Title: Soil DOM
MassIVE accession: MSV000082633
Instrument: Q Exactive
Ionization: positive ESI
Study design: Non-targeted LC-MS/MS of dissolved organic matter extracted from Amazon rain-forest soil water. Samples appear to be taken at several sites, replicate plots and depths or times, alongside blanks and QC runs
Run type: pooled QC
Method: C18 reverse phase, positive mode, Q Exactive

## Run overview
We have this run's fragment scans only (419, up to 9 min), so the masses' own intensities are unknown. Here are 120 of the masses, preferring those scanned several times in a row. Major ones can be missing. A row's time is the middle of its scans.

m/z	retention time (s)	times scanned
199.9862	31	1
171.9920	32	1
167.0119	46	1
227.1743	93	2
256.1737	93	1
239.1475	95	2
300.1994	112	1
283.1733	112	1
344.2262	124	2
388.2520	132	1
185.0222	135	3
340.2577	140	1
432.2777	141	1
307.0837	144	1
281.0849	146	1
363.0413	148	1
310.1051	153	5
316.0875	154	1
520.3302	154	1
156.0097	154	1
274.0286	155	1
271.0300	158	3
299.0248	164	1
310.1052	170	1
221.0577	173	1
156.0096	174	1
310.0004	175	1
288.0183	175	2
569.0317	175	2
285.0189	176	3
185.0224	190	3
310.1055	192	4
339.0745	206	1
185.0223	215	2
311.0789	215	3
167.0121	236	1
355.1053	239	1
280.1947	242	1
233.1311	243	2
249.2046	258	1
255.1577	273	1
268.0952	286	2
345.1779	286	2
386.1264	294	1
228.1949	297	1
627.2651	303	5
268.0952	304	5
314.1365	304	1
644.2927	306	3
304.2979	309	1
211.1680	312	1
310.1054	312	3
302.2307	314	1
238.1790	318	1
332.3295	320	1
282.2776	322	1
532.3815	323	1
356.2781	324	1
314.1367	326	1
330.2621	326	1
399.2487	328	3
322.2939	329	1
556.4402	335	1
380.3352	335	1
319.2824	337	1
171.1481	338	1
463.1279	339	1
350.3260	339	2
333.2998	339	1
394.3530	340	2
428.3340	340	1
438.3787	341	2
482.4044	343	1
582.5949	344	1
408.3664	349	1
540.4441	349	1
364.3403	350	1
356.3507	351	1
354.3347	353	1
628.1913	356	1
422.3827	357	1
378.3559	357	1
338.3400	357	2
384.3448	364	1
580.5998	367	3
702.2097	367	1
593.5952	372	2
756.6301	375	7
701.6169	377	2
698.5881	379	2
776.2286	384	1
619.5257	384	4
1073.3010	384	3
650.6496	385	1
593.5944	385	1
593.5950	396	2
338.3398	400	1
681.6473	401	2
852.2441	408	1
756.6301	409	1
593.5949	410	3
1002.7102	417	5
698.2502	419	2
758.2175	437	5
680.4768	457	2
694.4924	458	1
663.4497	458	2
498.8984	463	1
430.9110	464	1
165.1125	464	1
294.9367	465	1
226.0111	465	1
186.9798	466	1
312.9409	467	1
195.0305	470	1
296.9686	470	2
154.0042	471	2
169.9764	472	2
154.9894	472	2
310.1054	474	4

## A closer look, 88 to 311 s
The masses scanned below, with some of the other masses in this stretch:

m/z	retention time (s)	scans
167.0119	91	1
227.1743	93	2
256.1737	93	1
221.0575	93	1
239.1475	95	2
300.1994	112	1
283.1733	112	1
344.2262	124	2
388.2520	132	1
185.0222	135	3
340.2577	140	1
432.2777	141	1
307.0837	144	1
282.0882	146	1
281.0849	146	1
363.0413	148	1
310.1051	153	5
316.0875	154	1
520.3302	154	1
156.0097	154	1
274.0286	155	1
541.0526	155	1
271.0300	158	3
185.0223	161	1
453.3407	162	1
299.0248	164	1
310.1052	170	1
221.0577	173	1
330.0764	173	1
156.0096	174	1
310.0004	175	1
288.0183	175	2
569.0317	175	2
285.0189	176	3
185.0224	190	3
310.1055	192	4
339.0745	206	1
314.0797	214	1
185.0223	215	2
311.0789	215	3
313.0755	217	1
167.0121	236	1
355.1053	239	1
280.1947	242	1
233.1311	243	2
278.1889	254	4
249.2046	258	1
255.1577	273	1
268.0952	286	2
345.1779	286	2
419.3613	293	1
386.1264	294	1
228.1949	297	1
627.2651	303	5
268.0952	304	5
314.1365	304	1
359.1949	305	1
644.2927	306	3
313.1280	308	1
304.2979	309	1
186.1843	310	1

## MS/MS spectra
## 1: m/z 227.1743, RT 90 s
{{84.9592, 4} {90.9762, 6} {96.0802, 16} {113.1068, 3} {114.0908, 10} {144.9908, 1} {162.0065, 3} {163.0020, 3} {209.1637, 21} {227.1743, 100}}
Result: Composition C12H23N2O2+; not identified further.
Peak formulas, by exact mass:
m/z 227.1743 C12H23N2O2+ (precursor)
m/z 209.1637 C12H21N2O+ loss of H2O
m/z 114.0908 C6H12NO+
m/z 113.1068 C6H13N2+
m/z 96.0802 C6H10N+

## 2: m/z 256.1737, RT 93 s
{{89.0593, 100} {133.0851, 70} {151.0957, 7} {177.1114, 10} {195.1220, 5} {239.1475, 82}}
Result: C10H22O6, seen as [M+NH4]+; assigned to pentaethylene glycol, OCCOCCOCCOCCOCCO.
Peak formulas, by exact mass:
m/z 239.1475 C10H23O6+ loss of NH3
m/z 195.1220 C8H19O5+ (piece *OCCOCCOCCOCCO)
m/z 177.1114 C8H17O4+ (piece *CCOCCOCCOCCO)
m/z 151.0957 C6H15O4+ (piece *OCCOCCOCCO)
m/z 133.0851 C6H13O3+ (piece *CCOCCOCCO)
m/z 89.0593 C4H9O2+ (piece *CCOCCO)
Structure candidates for C10H22O6 [M+NH4]+, most likely first:
pentaethylene glycol, OCCOCCOCCOCCOCCO 0.91
other 0.09

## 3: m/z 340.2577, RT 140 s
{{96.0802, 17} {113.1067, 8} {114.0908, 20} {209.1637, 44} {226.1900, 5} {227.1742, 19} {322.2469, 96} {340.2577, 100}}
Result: C18H34N3O3+; most likely C18H33N3O3 as [M+H]+. No structure assigned.
Peak formulas, by exact mass:
m/z 340.2577 C18H34N3O3+ (precursor)
m/z 322.2469 C18H32N3O2+ loss of H2O
m/z 227.1742 C12H23N2O2+
m/z 226.1900 C12H24N3O+
m/z 209.1637 C12H21N2O+
m/z 114.0908 C6H12NO+
m/z 113.1067 C6H13N2+
m/z 96.0802 C6H10N+
Structure candidates for C18H33N3O3 [M+H]+, most likely first:
O=C1CCCCCNC(=O)CCCCCNC(=O)CCCCCN1 0.58
other 0.42

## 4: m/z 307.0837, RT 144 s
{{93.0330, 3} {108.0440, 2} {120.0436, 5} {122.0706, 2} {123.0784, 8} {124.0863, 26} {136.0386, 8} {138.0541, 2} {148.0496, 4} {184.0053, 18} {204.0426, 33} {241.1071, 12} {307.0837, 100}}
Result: C13H15N4O3S+; most likely C13H14N4O3S as [M+H]+. No structure assigned.
Peak formulas, by exact mass:
m/z 307.0837 C13H15N4O3S+ (precursor)
m/z 241.1071 C13H13N4O+ loss of H2O2S
m/z 204.0426 C6H10N3O3S+
m/z 184.0053 C7H6NO3S+
m/z 148.0496 C7H6N3O+
m/z 138.0541 C7H8NO2+
m/z 136.0386 C7H6NO2+
m/z 124.0863 C6H10N3+
m/z 123.0784 C6H9N3+•
m/z 122.0706 C6H8N3+
m/z 120.0436 C7H6NO+
m/z 108.0440 C6H6NO+
m/z 93.0330 C6H5O+
Structure candidates for C13H14N4O3S [M+H]+, most likely first:
Cc1cc(C)nc(NS(=O)(=O)c2ccc(NC=O)cc2)n1 0.57
other 0.43

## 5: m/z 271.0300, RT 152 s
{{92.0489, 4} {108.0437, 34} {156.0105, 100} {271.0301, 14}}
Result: Neutral formula C9H10N4O2S2 ([M+H]+); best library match sulfamethizole, SMILES n1nc(C)sc1NS(=O)(=O)c1ccc(N)cc1.
Peak formulas, by exact mass:
m/z 271.0301 C9H11N4O2S2+ (precursor)
m/z 156.0105 C6H6NO2S+ (piece *S(=O)(=O)c1ccc(N)cc1)
m/z 108.0437 C6H6NO+
m/z 92.0489 C6H6N+ (piece *c1ccc(N)cc1)

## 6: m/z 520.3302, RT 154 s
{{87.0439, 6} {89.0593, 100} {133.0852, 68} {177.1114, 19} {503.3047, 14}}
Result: Level 2: undecaethylene glycol | C22H46O12 | [M+NH4]+ | OCCOCCOCCOCCOCCOCCOCCOCCOCCOCCOCCO A positional isomer or stereoisomer could give the same spectrum.
Peak formulas, by exact mass:
m/z 503.3047 C22H47O12+ loss of NH3
m/z 177.1114 C8H17O4+ (piece *CCOCCOCCOCCO)
m/z 133.0852 C6H13O3+ (piece *CCOCCOCCO)
m/z 89.0593 C4H9O2+ (piece *CCOCCO)
m/z 87.0439 C4H7O2+

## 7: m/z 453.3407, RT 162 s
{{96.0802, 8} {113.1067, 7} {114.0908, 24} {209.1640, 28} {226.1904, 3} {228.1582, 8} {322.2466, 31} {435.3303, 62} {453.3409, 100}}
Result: Composition C24H45N4O4+; not identified further.
Peak formulas, by exact mass:
m/z 453.3409 C24H45N4O4+ (precursor)
m/z 435.3303 C24H43N4O3+ loss of H2O
m/z 322.2466 C18H32N3O2+
m/z 228.1582 C12H22NO3+
m/z 226.1904 C12H24N3O+
m/z 209.1640 C12H21N2O+
m/z 114.0908 C6H12NO+
m/z 113.1067 C6H13N2+
m/z 96.0802 C6H10N+

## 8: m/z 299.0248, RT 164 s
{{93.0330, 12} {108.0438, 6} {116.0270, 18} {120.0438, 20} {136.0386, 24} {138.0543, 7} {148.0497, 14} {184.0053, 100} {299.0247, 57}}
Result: C10H11N4O3S2+; most likely C10H10N4O3S2 as [M+H]+. No structure assigned. Class: Benzene and substituted derivatives.
Peak formulas, by exact mass:
m/z 299.0247 C10H11N4O3S2+ (precursor)
m/z 184.0053 C7H6NO3S+
m/z 148.0497 C7H6N3O+
m/z 138.0543 C7H8NO2+
m/z 136.0386 C7H6NO2+
m/z 120.0438 C7H6NO+
m/z 116.0270 C3H6N3S+
m/z 108.0438 C6H6NO+
m/z 93.0330 C6H5O+
Structure candidates for C10H10N4O3S2 [M+H]+, most likely first:
Cc1nnc(NS(=O)(=O)c2ccc(NC=O)cc2)s1 (in silico) 0.22
other 0.78

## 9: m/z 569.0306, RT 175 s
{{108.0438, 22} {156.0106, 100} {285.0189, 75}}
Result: Composition C20H19Cl2N8O4S2+; not identified further.
Peak formulas, by exact mass:
m/z 108.0438 C6H6NO+

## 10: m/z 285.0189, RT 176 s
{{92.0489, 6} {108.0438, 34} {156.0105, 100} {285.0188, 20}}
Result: Sulfachloropyridazine, C10H9ClN4O2S, [M+H]+, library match (level 2). SMILES N(c1ccc(Cl)nn1)S(=O)(=O)c1ccc(N)cc1.
Peak formulas, by exact mass:
m/z 285.0188 C10H10ClN4O2S+ (precursor)
m/z 156.0105 C6H6NO2S+ (piece *S(=O)(=O)c1ccc(N)cc1)
m/z 108.0438 C6H6NO+
m/z 92.0489 C6H6N+ (piece *c1ccc(N)cc1)

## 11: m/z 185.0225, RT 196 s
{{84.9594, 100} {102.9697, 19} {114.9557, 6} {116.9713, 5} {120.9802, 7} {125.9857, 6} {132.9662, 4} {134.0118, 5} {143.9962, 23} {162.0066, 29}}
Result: Probably not a sample metabolite as such: calcium adduct ion, CaC5H9N2O3+.

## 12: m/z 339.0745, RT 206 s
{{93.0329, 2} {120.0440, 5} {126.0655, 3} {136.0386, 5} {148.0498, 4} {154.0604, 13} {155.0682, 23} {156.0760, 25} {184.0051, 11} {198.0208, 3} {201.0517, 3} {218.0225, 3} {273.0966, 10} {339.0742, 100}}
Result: [M+H]+ of C13H14N4O5S; a weak lead is COc1cc(NS(=O)(=O)c2ccc(NC=O)cc2)nc(OC)n1 or something close to it.
Peak formulas, by exact mass:
m/z 339.0742 C13H15N4O5S+ (precursor)
m/z 273.0966 C13H13N4O3+ loss of H2O2S
m/z 218.0225 C6H8N3O4S+
m/z 201.0517 C10H7N3O2+•
m/z 198.0208 C8H8NO3S+
m/z 184.0051 C7H6NO3S+
m/z 156.0760 C6H10N3O2+
m/z 155.0682 C6H9N3O2+•
m/z 154.0604 C6H8N3O2+
m/z 148.0498 C7H6N3O+
m/z 136.0386 C7H6NO2+
m/z 126.0655 C5H8N3O+
m/z 120.0440 C7H6NO+
m/z 93.0329 C6H5O+
Structure candidates for C13H14N4O5S [M+H]+, most likely first:
COc1cc(NS(=O)(=O)c2ccc(NC=O)cc2)nc(OC)n1 0.41
COc1cc(OC)nc(NS(=O)(=O)c2ccc(NC=O)cc2)n1 (in silico) 0.06
other 0.53

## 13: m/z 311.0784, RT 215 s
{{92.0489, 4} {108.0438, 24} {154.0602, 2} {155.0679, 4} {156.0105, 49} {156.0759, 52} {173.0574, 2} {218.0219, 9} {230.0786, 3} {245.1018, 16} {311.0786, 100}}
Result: [M+H]+ of Sulfadimethoxine (C12H14N4O4S); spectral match. COc1cc(NS(=O)(=O)c2ccc(N)cc2)nc(OC)n1.
Peak formulas, by exact mass:
m/z 311.0786 C12H15N4O4S+ (precursor)
m/z 245.1018 C12H13N4O2+ loss of H2O2S
m/z 218.0219 C6H8N3O4S+ (piece *S(=O)(=O)Nc1cc(OC)nc(OC)n1)
m/z 156.0759 C6H10N3O2+ (piece *Nc1cc(OC)nc(OC)n1)
m/z 156.0105 C6H6NO2S+ (piece *S(=O)(=O)c1ccc(N)cc1)
m/z 154.0602 C6H8N3O2+ (piece *Nc1cc(OC)nc(OC)n1)
m/z 108.0438 C6H6NO+
m/z 92.0489 C6H6N+ (piece *c1ccc(N)cc1)

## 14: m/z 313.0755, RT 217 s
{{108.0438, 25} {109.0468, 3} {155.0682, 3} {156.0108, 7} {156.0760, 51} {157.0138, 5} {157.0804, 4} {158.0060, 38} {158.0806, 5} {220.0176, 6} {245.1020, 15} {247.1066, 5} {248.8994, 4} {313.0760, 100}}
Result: [M+H]+ of C12H14N4O4S; a weak lead is Sulfadimethoxine, COc1cc(NS(=O)(=O)c2ccc(N)cc2)nc(OC)n1 or something close to it. The selected precursor is its M+2 isotope peak.

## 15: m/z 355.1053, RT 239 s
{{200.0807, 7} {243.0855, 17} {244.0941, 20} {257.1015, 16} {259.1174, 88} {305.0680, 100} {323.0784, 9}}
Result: C14H19N4O5S+; most likely C14H18N4O5S as [M+H]+. No structure assigned.
Peak formulas, by exact mass:
m/z 323.0784 C13H15N4O4S+ loss of CH4O
m/z 305.0680 C13H13N4O3S+
m/z 259.1174 C13H15N4O2+ loss of CH4O3S
m/z 257.1015 C13H13N4O2+
m/z 244.0941 C12H12N4O2+•
m/z 243.0855 C12H11N4O2+
m/z 200.0807 C11H10N3O+

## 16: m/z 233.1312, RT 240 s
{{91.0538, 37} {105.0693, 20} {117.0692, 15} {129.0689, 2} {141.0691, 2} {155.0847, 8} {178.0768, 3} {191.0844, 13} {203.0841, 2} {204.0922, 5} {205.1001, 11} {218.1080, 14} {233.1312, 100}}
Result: Composition C18H17+; not identified further.
Peak formulas, by exact mass:
m/z 233.1312 C18H17+ (precursor)
m/z 218.1080 C17H14+•
m/z 205.1001 C16H13+ loss of C2H4
m/z 204.0922 C16H12+•
m/z 203.0841 C16H11+ loss of C2H6
m/z 191.0844 C15H11+ loss of C3H6
m/z 155.0847 C12H11+ loss of C6H6
m/z 141.0691 C11H9+ loss of C7H8
m/z 129.0689 C10H9+
m/z 117.0692 C9H9+
m/z 105.0693 C8H9+
m/z 91.0538 C7H7+

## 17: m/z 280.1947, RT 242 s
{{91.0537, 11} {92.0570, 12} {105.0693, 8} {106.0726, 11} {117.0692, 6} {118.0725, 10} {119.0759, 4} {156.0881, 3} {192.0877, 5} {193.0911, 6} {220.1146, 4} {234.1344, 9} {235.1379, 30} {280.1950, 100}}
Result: Precursor loses C2H7N to 235.1379.

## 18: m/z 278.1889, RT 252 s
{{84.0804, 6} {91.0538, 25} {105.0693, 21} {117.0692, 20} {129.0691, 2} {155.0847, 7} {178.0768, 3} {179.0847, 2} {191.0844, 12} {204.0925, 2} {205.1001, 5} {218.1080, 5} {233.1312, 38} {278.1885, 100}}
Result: Putatively Amitriptyline (C20H23N, [M+H]+): CN(C)CCC=C1c2ccccc2CCc2ccccc21.
Peak formulas, by exact mass:
m/z 278.1885 C20H24N+ (precursor)
m/z 233.1312 C18H17+ loss of C2H7N
m/z 218.1080 C17H14+•
m/z 205.1001 C16H13+ (piece *C=C1c2ccccc2CCc2ccccc21)
m/z 191.0844 C15H11+ loss of C5H13N
m/z 179.0847 C14H11+ loss of C6H13N
m/z 155.0847 C12H11+
m/z 129.0691 C10H9+
m/z 117.0692 C9H9+
m/z 105.0693 C8H9+
m/z 91.0538 C7H7+ benzyl/tropylium
m/z 84.0804 C5H10N+

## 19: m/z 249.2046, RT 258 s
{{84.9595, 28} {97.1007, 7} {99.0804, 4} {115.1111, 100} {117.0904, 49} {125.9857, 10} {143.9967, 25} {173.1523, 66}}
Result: C13H29O4+; most likely C13H28O4 as [M+H]+. No structure assigned.
Peak formulas, by exact mass:
m/z 173.1523 C10H21O2+ loss of C3H8O2
m/z 117.0904 C6H13O2+
m/z 115.1111 C7H15O+
m/z 99.0804 C6H11O+
m/z 97.1007 C7H13+

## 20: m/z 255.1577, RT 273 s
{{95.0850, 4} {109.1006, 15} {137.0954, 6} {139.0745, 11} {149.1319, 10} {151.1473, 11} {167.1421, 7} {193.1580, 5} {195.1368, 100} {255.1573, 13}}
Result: C14H23O4+; most likely C14H22O4 as [M+H]+. No structure assigned.
Peak formulas, by exact mass:
m/z 255.1573 C14H23O4+ (precursor)
m/z 195.1368 C12H19O2+ loss of C2H4O2
m/z 193.1580 C13H21O+ loss of CH2O3
m/z 167.1421 C11H19O+ loss of C3H4O3
m/z 151.1473 C11H19+
m/z 149.1319 C11H17+
m/z 139.0745 C8H11O2+
m/z 137.0954 C9H13O+
m/z 109.1006 C8H13+
m/z 95.0850 C7H11+

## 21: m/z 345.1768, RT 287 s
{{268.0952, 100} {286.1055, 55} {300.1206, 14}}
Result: Best ion formula, uncertain: C19H25N2O4+.
Peak formulas, by exact mass:
m/z 300.1206 C17H18NO4+ loss of C2H7N
m/z 286.1055 C16H16NO4+ loss of C3H9N
m/z 268.0952 C16H14NO3+
Structure candidates for C19H21NO4 [M+NH4]+, most likely first:
CCCOC(=O)c1cccc(N2C(=O)C3C4CCC(C4)C3C2=O)c1 0.12
CC(C)OC(=O)c1cccc(N2C(=O)C3C4CCC(C4)C3C2=O)c1 0.08
CC(C)OC(=O)c1cc2cc3c4c(c2oc1=O)CCCN4CCC3 0.04
other 0.76

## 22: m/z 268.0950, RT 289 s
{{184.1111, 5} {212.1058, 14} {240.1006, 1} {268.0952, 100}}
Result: Composition C16H14NO3+; not identified further.
Peak formulas, by exact mass:
m/z 268.0952 C16H14NO3+ (precursor)
m/z 240.1006 C15H14NO2+ loss of CO
m/z 212.1058 C14H14NO+ loss of C2O2
m/z 184.1111 C13H14N+ loss of C3O3

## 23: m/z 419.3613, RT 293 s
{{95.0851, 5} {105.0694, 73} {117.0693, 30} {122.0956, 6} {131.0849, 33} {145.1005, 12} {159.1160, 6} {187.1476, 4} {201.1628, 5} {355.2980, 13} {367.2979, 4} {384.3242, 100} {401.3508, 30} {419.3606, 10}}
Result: C26H47N2O2+; most likely C26H46N2O2 as [M+H]+. No structure assigned.
Peak formulas, by exact mass:
m/z 419.3606 C26H47N2O2+ (precursor)
m/z 401.3508 C26H45N2O+ loss of H2O
m/z 384.3242 C26H42NO+ loss of H2O + NH3
m/z 355.2980 C25H39O+
m/z 201.1628 C15H21+
m/z 187.1476 C14H19+
m/z 159.1160 C12H15+
m/z 145.1005 C11H13+
m/z 131.0849 C10H11+
m/z 122.0956 C8H12N+
m/z 117.0693 C9H9+
m/z 105.0694 C8H9+
m/z 95.0851 C7H11+

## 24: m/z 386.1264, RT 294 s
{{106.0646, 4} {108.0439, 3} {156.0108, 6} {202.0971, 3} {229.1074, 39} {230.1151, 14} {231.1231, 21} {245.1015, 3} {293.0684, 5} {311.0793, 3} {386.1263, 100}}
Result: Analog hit: Sulfapyrazole | Cc1cc(NS(=O)(=O)c2ccc(N)cc2)n(-c2ccccc2)n1 | [M+H]+ | delta +57.0215 | +C2H3NO. Formula C18H19N5O3S, [M+H]+. The scaffold is a hypothesis.
Peak formulas, by exact mass:
m/z 386.1263 C18H20N5O3S+ (precursor)
m/z 293.0684 C12H13N4O3S+ loss of C6H7N
m/z 231.1231 C12H15N4O+
m/z 229.1074 C12H13N4O+
m/z 202.0971 C11H12N3O+
m/z 156.0108 C6H6NO2S+
m/z 108.0439 C6H6NO+
m/z 106.0646 C7H8N+

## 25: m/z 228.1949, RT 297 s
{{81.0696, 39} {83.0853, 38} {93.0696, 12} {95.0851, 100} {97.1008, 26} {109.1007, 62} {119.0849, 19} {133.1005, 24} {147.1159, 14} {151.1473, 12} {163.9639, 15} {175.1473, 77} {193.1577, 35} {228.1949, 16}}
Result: Composition C13H26NO2+; not identified further.
Peak formulas, by exact mass:
m/z 228.1949 C13H26NO2+ (precursor)
m/z 193.1577 C13H21O+ loss of H2O + NH3
m/z 175.1473 C13H19+ loss of 2 H2O + NH3
m/z 151.1473 C11H19+ loss of C2H7NO2
m/z 147.1159 C11H15+
m/z 133.1005 C10H13+
m/z 119.0849 C9H11+
m/z 109.1007 C8H13+
m/z 97.1008 C7H13+
m/z 95.0851 C7H11+
m/z 93.0696 C7H9+
m/z 83.0853 C6H11+
m/z 81.0696 C6H9+

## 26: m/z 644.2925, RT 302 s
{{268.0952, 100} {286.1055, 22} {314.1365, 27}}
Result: Best ion formula, uncertain: C36H42N3O8+. This ion alone may not settle the call.
Peak formulas, by exact mass:
m/z 314.1365 C18H20NO4+
m/z 286.1055 C16H16NO4+
m/z 268.0952 C16H14NO3+

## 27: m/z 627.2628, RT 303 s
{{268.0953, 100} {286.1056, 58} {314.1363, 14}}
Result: Composition C36H39N2O8+; not identified further.
Peak formulas, by exact mass:
m/z 314.1363 C18H20NO4+
m/z 286.1056 C16H16NO4+
m/z 268.0953 C16H14NO3+

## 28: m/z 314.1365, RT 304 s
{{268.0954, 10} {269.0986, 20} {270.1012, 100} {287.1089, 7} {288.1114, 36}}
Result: Composition C18H20NO4+; not identified further. Some main peaks are unassigned, so the spectrum may be mixed.

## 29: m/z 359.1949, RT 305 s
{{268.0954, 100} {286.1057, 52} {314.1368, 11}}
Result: Best ion formula, uncertain: C20H27N2O4+. Some main peaks are unassigned, so the spectrum may be mixed.

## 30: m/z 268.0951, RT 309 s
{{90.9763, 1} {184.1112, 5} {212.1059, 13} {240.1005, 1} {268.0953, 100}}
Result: Composition C16H14NO3+; not identified further. Class: Coumarins and derivatives.
Peak formulas, by exact mass:
m/z 268.0953 C16H14NO3+ (precursor)
m/z 240.1005 C15H14NO2+ loss of CO
m/z 212.1059 C14H14NO+ loss of C2O2
m/z 184.1112 C13H14N+ loss of C3O3

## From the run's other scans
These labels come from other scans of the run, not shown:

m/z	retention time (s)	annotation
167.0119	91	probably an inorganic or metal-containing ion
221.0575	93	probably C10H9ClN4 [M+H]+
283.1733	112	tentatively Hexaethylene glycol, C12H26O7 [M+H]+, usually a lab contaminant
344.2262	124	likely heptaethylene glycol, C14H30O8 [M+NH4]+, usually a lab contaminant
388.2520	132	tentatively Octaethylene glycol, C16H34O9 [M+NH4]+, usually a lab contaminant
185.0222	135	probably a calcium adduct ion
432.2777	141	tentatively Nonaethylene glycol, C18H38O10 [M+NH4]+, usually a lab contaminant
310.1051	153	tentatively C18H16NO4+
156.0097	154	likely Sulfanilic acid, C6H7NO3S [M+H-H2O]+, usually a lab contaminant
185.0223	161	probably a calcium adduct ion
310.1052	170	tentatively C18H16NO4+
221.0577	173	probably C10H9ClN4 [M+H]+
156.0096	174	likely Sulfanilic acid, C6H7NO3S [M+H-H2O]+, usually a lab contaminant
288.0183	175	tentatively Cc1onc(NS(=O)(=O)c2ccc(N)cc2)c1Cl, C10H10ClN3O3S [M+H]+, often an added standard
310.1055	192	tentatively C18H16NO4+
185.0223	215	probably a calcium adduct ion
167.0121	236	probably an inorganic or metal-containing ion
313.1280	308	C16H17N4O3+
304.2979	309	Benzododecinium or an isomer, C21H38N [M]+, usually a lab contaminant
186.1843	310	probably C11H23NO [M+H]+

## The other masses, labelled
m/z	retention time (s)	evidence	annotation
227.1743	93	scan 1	C12H23N2O2+
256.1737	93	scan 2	pentaethylene glycol, C10H22O6 [M+NH4]+, usually a lab contaminant
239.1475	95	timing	probably [M+H]+ of the molecule that gives 256.1737 (pentaethylene glycol), usually a lab contaminant
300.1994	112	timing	probably [M+NH4]+ of the molecule that gives 283.1733 (tentatively Hexaethylene glycol), usually a lab contaminant
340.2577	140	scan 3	probably C18H33N3O3 [M+H]+
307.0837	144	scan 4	probably C13H14N4O3S [M+H]+
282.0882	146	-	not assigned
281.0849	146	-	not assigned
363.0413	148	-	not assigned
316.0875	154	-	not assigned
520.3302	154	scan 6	putatively undecaethylene glycol, C22H46O12 [M+NH4]+, usually a lab contaminant
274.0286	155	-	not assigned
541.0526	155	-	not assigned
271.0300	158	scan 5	putatively sulfamethizole, C9H10N4O2S2 [M+H]+, often an added standard
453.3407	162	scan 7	C24H45N4O4+
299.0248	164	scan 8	probably C10H10N4O3S2 [M+H]+
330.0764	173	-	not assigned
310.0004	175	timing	probably [M+Na]+ of the molecule that gives 288.0183 (tentatively Cc1onc(NS(=O)(=O)c2ccc(N)cc2)c1Cl), often an added standard
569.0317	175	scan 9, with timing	probably [2M+H]+ of the molecule that gives 285.0189 (putatively Sulfachloropyridazine), often an added standard
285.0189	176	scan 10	putatively Sulfachloropyridazine, C10H9ClN4O2S [M+H]+, often an added standard
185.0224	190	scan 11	probably a calcium adduct ion
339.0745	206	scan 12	tentatively COc1cc(NS(=O)(=O)c2ccc(NC=O)cc2)nc(OC)n1 or an isomer, C13H14N4O5S [M+H]+
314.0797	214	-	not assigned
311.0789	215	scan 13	putatively Sulfadimethoxine, C12H14N4O4S [M+H]+, often an added standard
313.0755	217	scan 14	perhaps an isotope peak of C12H15N4O4S+
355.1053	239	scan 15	probably C14H18N4O5S [M+H]+
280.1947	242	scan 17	not assigned
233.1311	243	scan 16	C18H17+
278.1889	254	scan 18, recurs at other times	putatively Amitriptyline, C20H23N [M+H]+ (perhaps background, or a peak's tail)
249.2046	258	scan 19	probably C13H28O4 [M+H]+
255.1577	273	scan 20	probably C14H22O4 [M+H]+
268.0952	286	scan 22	C16H14NO3+
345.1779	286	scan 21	tentatively C19H25N2O4+
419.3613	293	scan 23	probably C26H46N2O2 [M+H]+
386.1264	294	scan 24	probably C18H19N5O3S [M+H]+
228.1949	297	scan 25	C13H26NO2+
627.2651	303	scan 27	C36H39N2O8+
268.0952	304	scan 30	C16H14NO3+
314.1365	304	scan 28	probably C18H20NO4+ (the spectrum may be mixed)
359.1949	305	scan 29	tentatively C20H27N2O4+ (the spectrum may be mixed)
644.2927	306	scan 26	tentatively C36H42N3O8+

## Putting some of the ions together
- At 93 s, 2 masses probably come from one molecule, pentaethylene glycol (C10H22O6), usually a lab contaminant: 256.1737 [M+NH4]+ and 239.1475 [M+H]+.
- At 112 s, 2 masses probably come from one molecule, tentatively Hexaethylene glycol (C12H26O7), usually a lab contaminant: 283.1733 [M+H]+ and 300.1994 [M+NH4]+.
- At 175 s, 2 masses probably come from one molecule, tentatively Cc1onc(NS(=O)(=O)c2ccc(N)cc2)c1Cl (C10H10ClN3O3S), often an added standard: 288.0183 [M+H]+ and 310.0004 [M+Na]+.
- At 176 s, 2 masses probably come from one molecule, putatively Sulfachloropyridazine (C10H9ClN4O2S), often an added standard: 285.0189 [M+H]+ and 569.0317 [2M+H]+.